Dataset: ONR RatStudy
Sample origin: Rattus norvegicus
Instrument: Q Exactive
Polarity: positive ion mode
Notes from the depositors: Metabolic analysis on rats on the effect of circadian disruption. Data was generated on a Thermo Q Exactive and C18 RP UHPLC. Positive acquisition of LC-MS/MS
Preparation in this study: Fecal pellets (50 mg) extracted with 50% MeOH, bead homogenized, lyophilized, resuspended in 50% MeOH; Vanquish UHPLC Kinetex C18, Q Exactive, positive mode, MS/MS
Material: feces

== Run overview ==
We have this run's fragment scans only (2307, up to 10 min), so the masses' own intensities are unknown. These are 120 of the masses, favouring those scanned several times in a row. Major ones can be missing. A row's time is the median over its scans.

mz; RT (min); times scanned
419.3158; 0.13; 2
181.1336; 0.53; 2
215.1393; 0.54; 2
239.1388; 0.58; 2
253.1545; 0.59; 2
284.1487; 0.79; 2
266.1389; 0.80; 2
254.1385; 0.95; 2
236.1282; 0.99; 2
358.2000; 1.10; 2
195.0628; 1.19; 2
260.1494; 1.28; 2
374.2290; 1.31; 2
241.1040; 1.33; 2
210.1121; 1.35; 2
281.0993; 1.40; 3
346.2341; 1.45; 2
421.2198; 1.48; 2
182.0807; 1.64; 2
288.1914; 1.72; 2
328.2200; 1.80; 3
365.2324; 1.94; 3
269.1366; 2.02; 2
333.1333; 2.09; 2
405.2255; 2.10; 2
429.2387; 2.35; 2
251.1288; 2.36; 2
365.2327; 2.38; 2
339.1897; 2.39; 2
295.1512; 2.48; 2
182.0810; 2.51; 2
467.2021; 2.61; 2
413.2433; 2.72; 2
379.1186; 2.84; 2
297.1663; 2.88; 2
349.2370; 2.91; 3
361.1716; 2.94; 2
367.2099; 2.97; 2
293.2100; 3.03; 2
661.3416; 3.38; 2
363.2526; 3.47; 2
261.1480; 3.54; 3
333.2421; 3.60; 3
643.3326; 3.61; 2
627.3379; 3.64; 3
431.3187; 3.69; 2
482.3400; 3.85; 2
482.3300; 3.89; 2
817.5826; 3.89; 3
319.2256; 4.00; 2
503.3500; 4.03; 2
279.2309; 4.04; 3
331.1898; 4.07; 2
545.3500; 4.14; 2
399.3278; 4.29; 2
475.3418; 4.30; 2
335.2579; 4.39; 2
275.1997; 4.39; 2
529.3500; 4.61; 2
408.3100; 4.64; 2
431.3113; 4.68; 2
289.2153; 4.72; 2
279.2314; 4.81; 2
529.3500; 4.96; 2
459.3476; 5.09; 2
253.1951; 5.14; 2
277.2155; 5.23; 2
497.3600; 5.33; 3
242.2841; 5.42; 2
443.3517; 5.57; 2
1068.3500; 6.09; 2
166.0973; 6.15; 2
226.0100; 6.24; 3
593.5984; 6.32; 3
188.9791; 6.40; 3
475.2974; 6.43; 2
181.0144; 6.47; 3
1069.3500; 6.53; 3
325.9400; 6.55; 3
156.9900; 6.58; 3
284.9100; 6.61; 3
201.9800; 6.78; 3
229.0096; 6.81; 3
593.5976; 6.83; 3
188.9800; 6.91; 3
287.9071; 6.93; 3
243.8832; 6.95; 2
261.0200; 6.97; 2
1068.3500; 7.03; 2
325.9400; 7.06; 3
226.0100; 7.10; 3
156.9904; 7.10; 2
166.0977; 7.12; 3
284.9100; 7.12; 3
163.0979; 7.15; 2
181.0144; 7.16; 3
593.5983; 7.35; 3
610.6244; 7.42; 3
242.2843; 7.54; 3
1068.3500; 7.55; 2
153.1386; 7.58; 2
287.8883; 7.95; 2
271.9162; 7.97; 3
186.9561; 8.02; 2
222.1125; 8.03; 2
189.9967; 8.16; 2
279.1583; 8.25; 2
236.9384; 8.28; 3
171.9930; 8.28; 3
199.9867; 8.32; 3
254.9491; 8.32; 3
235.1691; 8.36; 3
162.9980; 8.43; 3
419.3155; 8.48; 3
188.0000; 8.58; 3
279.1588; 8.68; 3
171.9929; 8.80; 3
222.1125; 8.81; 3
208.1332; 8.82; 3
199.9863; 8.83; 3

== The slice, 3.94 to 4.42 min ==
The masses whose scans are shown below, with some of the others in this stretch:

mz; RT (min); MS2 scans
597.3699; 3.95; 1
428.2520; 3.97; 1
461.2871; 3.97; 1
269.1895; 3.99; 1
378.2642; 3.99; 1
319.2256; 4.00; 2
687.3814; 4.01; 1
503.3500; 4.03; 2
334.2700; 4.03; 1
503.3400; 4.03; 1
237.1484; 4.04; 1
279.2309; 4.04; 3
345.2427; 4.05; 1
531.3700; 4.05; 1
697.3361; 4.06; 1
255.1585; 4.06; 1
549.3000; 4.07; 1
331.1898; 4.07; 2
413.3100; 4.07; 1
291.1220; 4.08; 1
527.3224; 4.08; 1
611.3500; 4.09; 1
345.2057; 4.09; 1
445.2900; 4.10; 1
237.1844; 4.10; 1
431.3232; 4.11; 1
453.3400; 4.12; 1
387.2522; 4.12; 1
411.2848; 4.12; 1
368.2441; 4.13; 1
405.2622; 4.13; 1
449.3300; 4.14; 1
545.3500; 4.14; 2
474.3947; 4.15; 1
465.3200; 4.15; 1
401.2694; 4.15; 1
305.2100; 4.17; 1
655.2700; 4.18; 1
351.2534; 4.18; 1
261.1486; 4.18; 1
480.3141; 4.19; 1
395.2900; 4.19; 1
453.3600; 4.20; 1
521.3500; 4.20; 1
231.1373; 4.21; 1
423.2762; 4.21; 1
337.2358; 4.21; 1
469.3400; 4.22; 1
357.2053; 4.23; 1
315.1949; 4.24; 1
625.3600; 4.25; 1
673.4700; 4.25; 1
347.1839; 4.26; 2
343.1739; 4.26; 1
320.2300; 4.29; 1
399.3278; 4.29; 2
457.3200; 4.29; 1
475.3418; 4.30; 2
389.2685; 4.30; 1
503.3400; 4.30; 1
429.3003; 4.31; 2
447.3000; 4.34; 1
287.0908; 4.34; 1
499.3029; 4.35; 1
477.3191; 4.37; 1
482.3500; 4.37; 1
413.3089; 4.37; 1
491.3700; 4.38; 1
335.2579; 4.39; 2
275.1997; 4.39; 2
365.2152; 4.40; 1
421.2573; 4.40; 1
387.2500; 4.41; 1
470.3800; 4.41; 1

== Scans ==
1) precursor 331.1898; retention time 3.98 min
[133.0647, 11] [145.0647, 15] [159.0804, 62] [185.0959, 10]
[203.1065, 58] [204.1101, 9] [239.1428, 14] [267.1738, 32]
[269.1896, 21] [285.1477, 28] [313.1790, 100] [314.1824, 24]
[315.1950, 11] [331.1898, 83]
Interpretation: Composition C20H27O4+; not identified further.
Peak formulas, by exact mass:
  133.0647: C9H9O+
  145.0647: C10H9O+
  159.0804: C11H11O+
  185.0959: C13H13O+
  203.1065: C13H15O2+
  239.1428: C17H19O+ loss of C3H8O3
  267.1738: C19H23O+ loss of CH2O2 + H2O
  269.1896: C19H25O+ loss of CH2O3
  285.1477: C18H21O3+ loss of C2H6O
  313.1790: C20H25O3+ loss of H2O
  331.1898: C20H27O4+ precursor

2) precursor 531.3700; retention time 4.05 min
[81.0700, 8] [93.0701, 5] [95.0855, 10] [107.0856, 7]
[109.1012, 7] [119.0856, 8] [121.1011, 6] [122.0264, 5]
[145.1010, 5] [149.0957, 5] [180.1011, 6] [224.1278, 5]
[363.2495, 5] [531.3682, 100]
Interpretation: Tentative composition C32H51O6+. A better scan would help confirm this.
Peak formulas, by exact mass:
  81.0700: C6H9+
  93.0701: C7H9+
  95.0855: C7H11+
  107.0856: C8H11+
  109.1012: C8H13+
  119.0856: C9H11+
  145.1010: C11H13+
  149.0957: C10H13O+
  531.3682: C32H51O6+ precursor

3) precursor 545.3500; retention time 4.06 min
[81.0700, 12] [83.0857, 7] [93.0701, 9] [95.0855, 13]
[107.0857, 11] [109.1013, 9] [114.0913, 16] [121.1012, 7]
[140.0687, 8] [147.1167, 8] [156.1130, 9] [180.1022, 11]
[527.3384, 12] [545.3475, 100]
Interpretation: Neutral losses: H2O to 527.3384. Low-mass fragments fit 147.1167 C11H15+, 109.1013 C8H13+, 107.0857 C8H11+, 95.0855 C7H11+, 93.0701 C7H9+, 83.0857 C6H11+, 81.0700 C6H9+. Formula: undetermined. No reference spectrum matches.

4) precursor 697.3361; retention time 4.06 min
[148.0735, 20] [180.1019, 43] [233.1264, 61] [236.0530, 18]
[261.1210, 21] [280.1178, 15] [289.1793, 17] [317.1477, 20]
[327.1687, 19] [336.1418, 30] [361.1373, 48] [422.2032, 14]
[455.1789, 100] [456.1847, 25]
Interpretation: Formula: undetermined. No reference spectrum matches.

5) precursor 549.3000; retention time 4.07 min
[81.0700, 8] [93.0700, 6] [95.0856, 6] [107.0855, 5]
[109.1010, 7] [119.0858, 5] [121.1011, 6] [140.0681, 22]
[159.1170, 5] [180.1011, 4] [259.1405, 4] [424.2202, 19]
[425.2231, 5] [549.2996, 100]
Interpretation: Low-mass fragments fit 159.1170 C12H15+, 119.0858 C9H11+, 109.1010 C8H13+, 107.0855 C8H11+, 95.0856 C7H11+, 93.0700 C7H9+, 81.0700 C6H9+. Formula: undetermined. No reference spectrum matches.

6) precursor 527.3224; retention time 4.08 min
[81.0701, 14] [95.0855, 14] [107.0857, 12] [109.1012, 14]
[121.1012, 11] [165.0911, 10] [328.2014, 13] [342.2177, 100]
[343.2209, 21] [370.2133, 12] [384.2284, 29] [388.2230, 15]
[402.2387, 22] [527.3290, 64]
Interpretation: Low-mass fragments fit 109.1012 C8H13+, 107.0857 C8H11+, 95.0855 C7H11+, 81.0701 C6H9+. Tentative formulas, best first: C29H43N4O5+ 0.16. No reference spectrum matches.

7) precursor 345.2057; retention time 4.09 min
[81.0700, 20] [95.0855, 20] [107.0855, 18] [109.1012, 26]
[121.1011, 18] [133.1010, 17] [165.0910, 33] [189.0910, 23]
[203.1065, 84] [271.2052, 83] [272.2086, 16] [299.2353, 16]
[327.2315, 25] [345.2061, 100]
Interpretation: Ion C21H29O4+, likely [M+H]+ of C21H28O4; structure open.
Peak formulas, by exact mass:
  81.0700: C6H9+
  95.0855: C7H11+
  107.0855: C8H11+
  109.1012: C8H13+
  133.1010: C10H13+
  165.0910: C10H13O2+
  189.0910: C12H13O2+
  203.1065: C13H15O2+
  271.2052: C19H27O+ loss of C2H2O3
  345.2061: C21H29O4+ precursor
Possible structures for C21H28O4 [M+H]+ (probability):
  CC(=CCCC1(C)C=Cc2c(C)c(O)c(C)c(C)c2O1)CCC(=O)O (in silico), p=15%
  other, p=85%

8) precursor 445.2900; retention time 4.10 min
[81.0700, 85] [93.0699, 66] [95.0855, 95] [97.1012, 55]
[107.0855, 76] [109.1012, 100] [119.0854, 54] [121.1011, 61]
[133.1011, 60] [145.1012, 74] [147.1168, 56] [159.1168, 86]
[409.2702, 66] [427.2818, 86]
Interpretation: Ion C25H42NaO5+; neutral C25H42O5, RDBE 5; structure open.
Peak formulas, by exact mass:
  81.0700: C6H9+
  93.0699: C7H9+
  95.0855: C7H11+
  97.1012: C7H13+
  107.0855: C8H11+
  109.1012: C8H13+
  119.0854: C9H11+
  133.1011: C10H13+
  145.1012: C11H13+
  147.1168: C11H15+
  159.1168: C12H15+
  427.2818: C25H40NaO4+ loss of H2O

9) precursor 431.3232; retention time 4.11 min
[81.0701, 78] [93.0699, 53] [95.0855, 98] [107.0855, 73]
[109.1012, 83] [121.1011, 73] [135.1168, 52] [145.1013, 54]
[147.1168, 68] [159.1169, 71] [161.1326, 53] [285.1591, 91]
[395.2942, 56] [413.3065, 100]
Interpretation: Low-mass fragments fit 161.1326 C12H17+, 159.1169 C12H15+, 147.1168 C11H15+, 145.1013 C11H13+, 135.1168 C10H15+, 109.1012 C8H13+, 107.0855 C8H11+, 95.0855 C7H11+, 93.0699 C7H9+, 81.0701 C6H9+. Formula: undetermined. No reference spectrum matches.

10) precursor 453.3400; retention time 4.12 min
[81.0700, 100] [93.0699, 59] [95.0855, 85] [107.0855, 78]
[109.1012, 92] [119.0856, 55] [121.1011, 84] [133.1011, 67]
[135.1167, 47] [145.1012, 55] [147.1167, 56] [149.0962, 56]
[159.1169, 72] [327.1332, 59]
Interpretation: Composition C30H45O3+; not identified further.
Peak formulas, by exact mass:
  81.0700: C6H9+
  93.0699: C7H9+
  95.0855: C7H11+
  107.0855: C8H11+
  109.1012: C8H13+
  119.0856: C9H11+
  133.1011: C10H13+
  135.1167: C10H15+
  145.1012: C11H13+
  147.1167: C11H15+
  149.0962: C10H13O+
  159.1169: C12H15+

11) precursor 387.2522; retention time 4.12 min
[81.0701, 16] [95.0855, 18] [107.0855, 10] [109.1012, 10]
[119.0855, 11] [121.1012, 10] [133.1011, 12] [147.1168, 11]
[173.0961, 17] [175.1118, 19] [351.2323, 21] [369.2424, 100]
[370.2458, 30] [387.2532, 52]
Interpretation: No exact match. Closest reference: Muricholic acid, CC(CCC(=O)O)C1CCC2C3C(O)C(O)C4CC(O)CCC4(C)C3CCC12C ([M+H-2H2O]+ 373.2737), shifted by +13.9793 (+O -H2). That gives C24H35O4+. The link is tentative.
Peak formulas, by exact mass:
  81.0701: C6H9+
  95.0855: C7H11+
  107.0855: C8H11+
  109.1012: C8H13+
  119.0855: C9H11+
  133.1011: C10H13+
  147.1168: C11H15+
  173.0961: C12H13O+
  175.1118: C12H15O+
  351.2323: C24H31O2+ loss of 2 H2O
  369.2424: C24H33O3+ loss of H2O
  387.2532: C24H35O4+ precursor

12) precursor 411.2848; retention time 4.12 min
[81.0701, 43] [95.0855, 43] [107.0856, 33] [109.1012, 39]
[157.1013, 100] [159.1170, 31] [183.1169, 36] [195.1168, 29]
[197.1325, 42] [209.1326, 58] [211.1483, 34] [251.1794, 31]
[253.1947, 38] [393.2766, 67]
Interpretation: Neutral losses: H2O to 393.2766. Tentative formulas, best first: C22H39N2O5+ 0.79. If right, neutral C22H38N2O5, [M+H]+. Assuming C22H39N2O5+: peaks explained: 393.2766 C22H37N2O4+, 253.1947 C19H25+, 251.1794 C19H23+, 211.1483 C16H19+, 209.1326 C16H17+, 197.1325 C15H17+, 195.1168 C15H15+, 183.1169 C14H15+, 159.1170 C12H15+, 157.1013 C12H13+, 109.1012 C8H13+, 107.0856 C8H11+, 95.0855 C7H11+, 81.0701 C6H9+. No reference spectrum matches.

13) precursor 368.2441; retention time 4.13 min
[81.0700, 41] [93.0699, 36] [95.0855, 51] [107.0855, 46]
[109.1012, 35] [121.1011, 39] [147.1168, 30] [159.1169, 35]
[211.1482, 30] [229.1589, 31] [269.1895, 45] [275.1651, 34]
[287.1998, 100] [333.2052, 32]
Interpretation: Ion C20H34NO5+, likely [M+NH4]+ of C20H30O5; structure open. A better scan would help confirm this.
Peak formulas, by exact mass:
  81.0700: C6H9+
  93.0699: C7H9+
  95.0855: C7H11+
  107.0855: C8H11+
  109.1012: C8H13+
  147.1168: C11H15+
  159.1169: C12H15+
  269.1895: C19H25O+
  275.1651: C17H23O3+
  287.1998: C19H27O2+
  333.2052: C20H29O4+ loss of H2O + NH3

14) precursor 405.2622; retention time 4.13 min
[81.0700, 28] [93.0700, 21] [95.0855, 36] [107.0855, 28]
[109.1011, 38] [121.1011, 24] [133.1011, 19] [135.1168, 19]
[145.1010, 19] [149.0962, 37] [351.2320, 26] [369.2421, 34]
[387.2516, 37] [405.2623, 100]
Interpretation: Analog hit: cholic acid | CC(CCC(=O)O)C1CCC2C3C(O)CC4CC(O)CCC4(C)C3CC(O)C12C | [M+H-H2O]+ | delta +13.9793 | +O -H2. Ion formula C24H37O5+. The link is tentative.
Peak formulas, by exact mass:
  81.0700: C6H9+
  93.0700: C7H9+
  95.0855: C7H11+
  107.0855: C8H11+
  109.1011: C8H13+
  133.1011: C10H13+
  135.1168: C10H15+
  145.1010: C11H13+
  149.0962: C10H13O+
  351.2320: C24H31O2+ loss of 3 H2O
  369.2421: C24H33O3+ loss of 2 H2O
  387.2516: C24H35O4+ loss of H2O
  405.2623: C24H37O5+ precursor

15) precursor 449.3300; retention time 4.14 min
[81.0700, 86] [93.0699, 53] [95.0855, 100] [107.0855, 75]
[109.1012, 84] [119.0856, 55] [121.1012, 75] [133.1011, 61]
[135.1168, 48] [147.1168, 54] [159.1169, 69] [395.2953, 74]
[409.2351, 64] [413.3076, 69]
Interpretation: Tentative composition C27H45O5+. A better scan would help confirm this.
Peak formulas, by exact mass:
  81.0700: C6H9+
  93.0699: C7H9+
  95.0855: C7H11+
  107.0855: C8H11+
  109.1012: C8H13+
  119.0856: C9H11+
  133.1011: C10H13+
  135.1168: C10H15+
  147.1168: C11H15+
  159.1169: C12H15+
  395.2953: C27H39O2+ loss of 3 H2O
  413.3076: C27H41O3+ loss of 2 H2O

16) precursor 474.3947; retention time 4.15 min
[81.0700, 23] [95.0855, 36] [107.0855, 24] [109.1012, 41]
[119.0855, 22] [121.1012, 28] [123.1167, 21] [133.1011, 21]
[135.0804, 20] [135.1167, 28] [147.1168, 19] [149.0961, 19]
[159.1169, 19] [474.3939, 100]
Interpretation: Ion C30H52NO3+, likely [M+NH4]+ of C30H48O3; structure open.
Peak formulas, by exact mass:
  81.0700: C6H9+
  95.0855: C7H11+
  107.0855: C8H11+
  109.1012: C8H13+
  119.0855: C9H11+
  123.1167: C9H15+
  133.1011: C10H13+
  135.0804: C9H11O+
  135.1167: C10H15+
  147.1168: C11H15+
  149.0961: C10H13O+
  159.1169: C12H15+
  474.3939: C30H52NO3+ precursor

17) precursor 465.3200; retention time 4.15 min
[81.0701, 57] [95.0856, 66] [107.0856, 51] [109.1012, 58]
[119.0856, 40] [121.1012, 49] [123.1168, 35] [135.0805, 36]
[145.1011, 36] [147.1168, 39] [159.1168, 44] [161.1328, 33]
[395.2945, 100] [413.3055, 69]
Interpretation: Tentative composition C27H45O6+.
Peak formulas, by exact mass:
  81.0701: C6H9+
  95.0856: C7H11+
  107.0856: C8H11+
  109.1012: C8H13+
  119.0856: C9H11+
  123.1168: C9H15+
  135.0805: C9H11O+
  145.1011: C11H13+
  147.1168: C11H15+
  159.1168: C12H15+
  161.1328: C12H17+

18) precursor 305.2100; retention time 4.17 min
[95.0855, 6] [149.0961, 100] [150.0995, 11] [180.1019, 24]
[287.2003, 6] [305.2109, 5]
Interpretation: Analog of 5'-Carboxy-alpha-chromanol (Cc1c(C)c2c(c(C)c1O)CCC(C)(CCCC(C)C(=O)O)O2); mass difference -15.9949, -O. Formula C19H28O3, [M+H]+. The scaffold is a hypothesis.
Peak formulas, by exact mass:
  95.0855: C7H11+
  149.0961: C10H13O+
  287.2003: C19H27O2+ loss of H2O
  305.2109: C19H29O3+ precursor

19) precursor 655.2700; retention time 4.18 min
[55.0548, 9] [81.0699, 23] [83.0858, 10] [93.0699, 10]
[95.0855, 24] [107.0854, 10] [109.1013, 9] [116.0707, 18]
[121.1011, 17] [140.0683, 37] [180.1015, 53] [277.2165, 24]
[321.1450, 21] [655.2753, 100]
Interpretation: Low-mass fragments fit 116.0707 C5H10NO2+, 109.1013 C8H13+, 107.0854 C8H11+, 95.0855 C7H11+, 93.0699 C7H9+, 83.0858 C6H11+, 81.0699 C6H9+, 55.0548 C4H7+. Formula: undetermined. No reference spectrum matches.

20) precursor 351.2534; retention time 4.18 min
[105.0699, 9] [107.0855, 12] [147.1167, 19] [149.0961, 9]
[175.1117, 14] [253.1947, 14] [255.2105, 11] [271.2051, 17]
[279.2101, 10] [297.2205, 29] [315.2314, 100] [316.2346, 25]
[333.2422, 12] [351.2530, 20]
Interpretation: Ion C21H35O4+, likely [M+H]+ of C21H34O4; structure open.
Peak formulas, by exact mass:
  105.0699: C8H9+
  107.0855: C8H11+
  147.1167: C11H15+
  149.0961: C10H13O+
  175.1117: C12H15O+
  253.1947: C19H25+
  255.2105: C19H27+
  271.2051: C19H27O+
  279.2101: C21H27+
  297.2205: C21H29O+ loss of 3 H2O
  315.2314: C21H31O2+ loss of 2 H2O
  333.2422: C21H33O3+ loss of H2O
  351.2530: C21H35O4+ precursor
Possible structures for C21H34O4 [M+H]+ (probability):
  Pregnanetriolone, CC(O)C1(O)CCC2C3CCC4CC(O)CCC4(C)C3C(=O)CC21C, p=24%
  Tetrahydrocorticosterone, CC12CC(O)C3C(CCC4CC(O)CCC43C)C1CCC2C(=O)CO, p=22%
  CC(O)C1C(O)CC2C3CCC4CC(O)CCC4(C)C3C(=O)CC21C, p=5%
  CC(=O)C1CCC2C3CCC4CC(O)CCC4(C)C3C(O)C(O)C12C, p=4%
  other, p=45%

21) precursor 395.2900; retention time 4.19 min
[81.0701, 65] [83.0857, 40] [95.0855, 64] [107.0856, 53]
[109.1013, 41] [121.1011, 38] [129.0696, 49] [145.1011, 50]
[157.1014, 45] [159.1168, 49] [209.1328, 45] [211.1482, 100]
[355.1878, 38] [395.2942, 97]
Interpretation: Tentative formulas, best first: C22H39N2O4+ 0.51. If right, neutral C22H38N2O4, [M+H]+. Assuming C22H39N2O4+: fragments: 211.1482 C16H19+, 209.1328 C16H17+, 159.1168 C12H15+, 157.1014 C12H13+, 145.1011 C11H13+, 129.0696 C10H9+, 109.1013 C8H13+, 107.0856 C8H11+, 95.0855 C7H11+, 83.0857 C6H11+, 81.0701 C6H9+. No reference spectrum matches.

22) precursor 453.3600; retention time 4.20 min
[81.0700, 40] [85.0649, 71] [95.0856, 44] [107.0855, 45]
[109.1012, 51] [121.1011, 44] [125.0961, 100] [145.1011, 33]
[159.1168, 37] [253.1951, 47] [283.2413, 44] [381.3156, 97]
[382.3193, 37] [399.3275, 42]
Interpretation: Tentatively 5beta-Bufol, CC(CCCC(C)(O)CO)C1CCC2C3C(O)CC4CC(O)CCC4(C)C3CC(O)C12C or a related isomer (C27H48O5, [M+H]+).
Peak formulas, by exact mass:
  81.0700: C6H9+
  85.0649: C5H9O+
  95.0856: C7H11+
  107.0855: C8H11+
  109.1012: C8H13+
  125.0961: C8H13O+
  145.1011: C11H13+
  159.1168: C12H15+
  381.3156: C27H41O+
  399.3275: C27H43O2+ loss of 3 H2O

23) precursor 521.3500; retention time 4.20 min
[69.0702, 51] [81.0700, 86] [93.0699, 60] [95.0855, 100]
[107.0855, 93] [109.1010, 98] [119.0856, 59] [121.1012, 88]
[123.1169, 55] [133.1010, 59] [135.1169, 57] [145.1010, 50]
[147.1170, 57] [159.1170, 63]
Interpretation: Tentative composition C30H49O7+. Another ion of the same compound would help confirm this.
Peak formulas, by exact mass:
  69.0702: C5H9+
  81.0700: C6H9+
  93.0699: C7H9+
  95.0855: C7H11+
  107.0855: C8H11+
  109.1010: C8H13+
  119.0856: C9H11+
  123.1169: C9H15+
  133.1010: C10H13+
  135.1169: C10H15+
  145.1010: C11H13+
  147.1170: C11H15+
  159.1170: C12H15+

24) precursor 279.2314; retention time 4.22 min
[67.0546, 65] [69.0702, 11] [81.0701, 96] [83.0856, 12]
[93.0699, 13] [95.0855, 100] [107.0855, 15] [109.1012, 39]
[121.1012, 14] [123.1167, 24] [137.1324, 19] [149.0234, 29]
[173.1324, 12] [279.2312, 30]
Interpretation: Composition C18H31O2+; not identified further.
Peak formulas, by exact mass:
  67.0546: C5H7+
  69.0702: C5H9+
  81.0701: C6H9+
  83.0856: C6H11+
  93.0699: C7H9+
  95.0855: C7H11+
  107.0855: C8H11+
  109.1012: C8H13+
  123.1167: C9H15+
  137.1324: C10H17+
  279.2312: C18H31O2+ precursor

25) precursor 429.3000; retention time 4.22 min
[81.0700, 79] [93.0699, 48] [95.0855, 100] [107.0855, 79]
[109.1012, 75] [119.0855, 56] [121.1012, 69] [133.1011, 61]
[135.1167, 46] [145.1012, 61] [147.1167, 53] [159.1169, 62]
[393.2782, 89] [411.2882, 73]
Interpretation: Composition C27H41O4+; not identified further.
Peak formulas, by exact mass:
  81.0700: C6H9+
  93.0699: C7H9+
  95.0855: C7H11+
  107.0855: C8H11+
  109.1012: C8H13+
  119.0855: C9H11+
  133.1011: C10H13+
  135.1167: C10H15+
  145.1012: C11H13+
  147.1167: C11H15+
  159.1169: C12H15+
  393.2782: C27H37O2+ loss of 2 H2O
  411.2882: C27H39O3+ loss of H2O

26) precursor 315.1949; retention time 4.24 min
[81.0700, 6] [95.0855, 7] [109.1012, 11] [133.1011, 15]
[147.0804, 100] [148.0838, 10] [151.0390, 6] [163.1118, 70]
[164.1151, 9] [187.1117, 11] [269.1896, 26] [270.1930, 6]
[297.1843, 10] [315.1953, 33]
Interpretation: Composition C20H27O3+; not identified further.
Peak formulas, by exact mass:
  81.0700: C6H9+
  95.0855: C7H11+
  109.1012: C8H13+
  133.1011: C10H13+
  147.0804: C10H11O+
  151.0390: C8H7O3+
  163.1118: C11H15O+
  187.1117: C13H15O+
  269.1896: C19H25O+ loss of CH2O2
  297.1843: C20H25O2+ loss of H2O
  315.1953: C20H27O3+ precursor

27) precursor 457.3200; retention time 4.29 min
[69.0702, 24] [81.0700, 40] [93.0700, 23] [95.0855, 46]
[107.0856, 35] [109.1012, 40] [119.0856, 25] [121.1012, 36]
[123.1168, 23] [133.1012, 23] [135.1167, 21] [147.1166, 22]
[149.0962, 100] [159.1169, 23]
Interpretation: Low-mass fragments fit 159.1169 C12H15+, 147.1166 C11H15+, 135.1167 C10H15+, 133.1012 C10H13+, 123.1168 C9H15+, 119.0856 C9H11+, 109.1012 C8H13+, 107.0856 C8H11+, 95.0855 C7H11+, 93.0700 C7H9+, 81.0700 C6H9+, 69.0702 C5H9+. Tentative formulas, best first: C31H41N2O+ 0.11. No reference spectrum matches.

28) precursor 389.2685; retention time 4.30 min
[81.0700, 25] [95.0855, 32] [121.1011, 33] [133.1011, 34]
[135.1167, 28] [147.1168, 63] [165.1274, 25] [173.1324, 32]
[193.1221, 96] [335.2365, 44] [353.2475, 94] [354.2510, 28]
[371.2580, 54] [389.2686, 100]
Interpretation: Ion C24H37O4+, likely [M+H]+ of C24H36O4; structure open. Likely class: Steroids and steroid derivatives.
Peak formulas, by exact mass:
  81.0700: C6H9+
  95.0855: C7H11+
  133.1011: C10H13+
  135.1167: C10H15+
  147.1168: C11H15+
  165.1274: C11H17O+
  173.1324: C13H17+
  193.1221: C12H17O2+
  335.2365: C24H31O+ loss of 3 H2O
  353.2475: C24H33O2+ loss of 2 H2O
  371.2580: C24H35O3+ loss of H2O
  389.2686: C24H37O4+ precursor
Possible structures for C24H36O4 [M+H]+ (probability):
  3beta-Hydroxy-11-oxo-5beta-chol-8-en-24-oic Acid, CC(CCC(=O)O)C1CCC2C3=C(C(=O)CC21C)C1(C)CCC(O)CC1CC3, p=18%
  3beta-Hydroxy-7-oxochol-5-en-24-oic Acid, CC(CCC(=O)O)C1CCC2C3C(=O)C=C4CC(O)CCC4(C)C3CCC12C, p=9%
  3,6-Diketocholanic acid, CC(CCC(=O)O)C1CCC2C3CC(=O)C4CC(=O)CCC4(C)C3CCC12C, p=4%
  other, p=69%

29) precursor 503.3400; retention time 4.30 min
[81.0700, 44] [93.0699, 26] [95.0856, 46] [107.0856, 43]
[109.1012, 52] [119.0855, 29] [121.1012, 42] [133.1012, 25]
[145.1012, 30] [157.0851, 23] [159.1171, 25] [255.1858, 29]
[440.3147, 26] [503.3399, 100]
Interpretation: Composition C30H47O6+; not identified further.
Peak formulas, by exact mass:
  81.0700: C6H9+
  93.0699: C7H9+
  95.0856: C7H11+
  107.0856: C8H11+
  109.1012: C8H13+
  119.0855: C9H11+
  133.1012: C10H13+
  145.1012: C11H13+
  157.0851: C8H13O3+
  159.1171: C12H15+
  440.3147: C25H44O6+•
  503.3399: C30H47O6+ precursor

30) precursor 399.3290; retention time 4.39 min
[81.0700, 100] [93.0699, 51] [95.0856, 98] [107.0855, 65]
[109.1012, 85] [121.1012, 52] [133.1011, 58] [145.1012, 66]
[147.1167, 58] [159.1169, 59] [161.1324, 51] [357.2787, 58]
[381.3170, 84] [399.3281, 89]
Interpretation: Tentative composition C27H43O2+.
Peak formulas, by exact mass:
  81.0700: C6H9+
  93.0699: C7H9+
  95.0856: C7H11+
  107.0855: C8H11+
  109.1012: C8H13+
  133.1011: C10H13+
  145.1012: C11H13+
  147.1167: C11H15+
  159.1169: C12H15+
  161.1324: C12H17+
  357.2787: C24H37O2+ loss of C3H6
  381.3170: C27H41O+ loss of H2O
  399.3281: C27H43O2+ precursor

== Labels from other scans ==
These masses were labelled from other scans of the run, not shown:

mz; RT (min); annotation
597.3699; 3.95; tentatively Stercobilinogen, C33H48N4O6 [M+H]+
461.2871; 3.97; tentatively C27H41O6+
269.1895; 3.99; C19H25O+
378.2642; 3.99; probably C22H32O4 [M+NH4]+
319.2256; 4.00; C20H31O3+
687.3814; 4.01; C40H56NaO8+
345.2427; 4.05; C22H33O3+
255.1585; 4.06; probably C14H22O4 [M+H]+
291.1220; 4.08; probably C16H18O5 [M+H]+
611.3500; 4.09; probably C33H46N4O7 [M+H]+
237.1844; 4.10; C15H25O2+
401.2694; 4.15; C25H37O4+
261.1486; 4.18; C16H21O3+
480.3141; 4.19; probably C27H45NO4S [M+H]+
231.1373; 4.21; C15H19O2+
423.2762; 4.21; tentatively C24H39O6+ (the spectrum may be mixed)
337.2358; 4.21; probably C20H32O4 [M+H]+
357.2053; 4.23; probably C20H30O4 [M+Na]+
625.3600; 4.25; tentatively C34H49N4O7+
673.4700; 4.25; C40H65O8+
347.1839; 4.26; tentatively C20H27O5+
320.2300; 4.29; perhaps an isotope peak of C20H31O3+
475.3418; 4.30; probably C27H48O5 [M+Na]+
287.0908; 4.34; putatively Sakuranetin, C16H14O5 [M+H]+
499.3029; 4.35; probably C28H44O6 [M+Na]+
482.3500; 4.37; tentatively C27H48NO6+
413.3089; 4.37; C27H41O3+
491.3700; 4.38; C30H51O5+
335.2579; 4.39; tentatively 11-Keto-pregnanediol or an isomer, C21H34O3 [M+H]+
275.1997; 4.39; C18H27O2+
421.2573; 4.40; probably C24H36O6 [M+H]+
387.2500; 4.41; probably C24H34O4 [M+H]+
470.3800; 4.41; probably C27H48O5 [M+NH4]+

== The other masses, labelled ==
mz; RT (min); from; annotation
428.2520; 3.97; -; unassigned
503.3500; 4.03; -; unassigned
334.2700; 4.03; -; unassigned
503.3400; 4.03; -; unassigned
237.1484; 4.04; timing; probably [M+H-H2O]+ of the molecule that gives 255.1585 (C14H22O4)
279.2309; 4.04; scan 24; C18H31O2+
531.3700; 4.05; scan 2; tentatively C32H51O6+
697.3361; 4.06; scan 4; unassigned
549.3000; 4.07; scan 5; unassigned
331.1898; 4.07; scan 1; C20H27O4+
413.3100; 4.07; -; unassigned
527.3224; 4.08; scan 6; unassigned
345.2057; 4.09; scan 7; probably C21H28O4 [M+H]+
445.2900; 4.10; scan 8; C25H42NaO5+
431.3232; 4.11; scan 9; unassigned
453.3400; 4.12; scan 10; C30H45O3+
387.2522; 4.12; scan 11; C24H35O4+
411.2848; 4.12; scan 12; unassigned
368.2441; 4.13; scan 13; probably C20H30O5 [M+NH4]+
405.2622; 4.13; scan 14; C24H37O5+
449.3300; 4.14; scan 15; tentatively C27H45O5+
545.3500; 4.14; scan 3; unassigned
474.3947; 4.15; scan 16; probably C30H48O3 [M+NH4]+
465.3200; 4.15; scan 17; tentatively C27H45O6+
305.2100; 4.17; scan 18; probably C19H28O3 [M+H]+
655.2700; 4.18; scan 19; unassigned
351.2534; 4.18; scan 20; probably C21H34O4 [M+H]+
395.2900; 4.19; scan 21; unassigned
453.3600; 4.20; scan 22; tentatively 5beta-Bufol or an isomer, C27H48O5 [M+H]+
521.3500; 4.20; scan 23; tentatively C30H49O7+
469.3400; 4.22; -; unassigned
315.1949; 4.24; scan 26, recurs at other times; C20H27O3+ (perhaps background, or a peak's tail)
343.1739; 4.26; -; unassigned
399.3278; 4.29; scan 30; tentatively C27H43O2+
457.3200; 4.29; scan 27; unassigned
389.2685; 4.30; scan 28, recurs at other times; probably C24H36O4 [M+H]+ (perhaps background, or a peak's tail)
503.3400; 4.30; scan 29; C30H47O6+
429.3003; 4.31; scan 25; C27H41O4+
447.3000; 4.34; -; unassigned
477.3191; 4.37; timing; probably [M+H]+ of the molecule that gives 499.3029 (C28H44O6)
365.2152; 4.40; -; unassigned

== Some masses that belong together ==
- At 4.06 min, 2 masses probably come from one molecule, C14H22O4: 255.1585 [M+H]+ and 237.1484 [M+H-H2O]+.
- At 4.35 min, 2 masses probably come from one molecule, C28H44O6: 499.3029 [M+Na]+ and 477.3191 [M+H]+.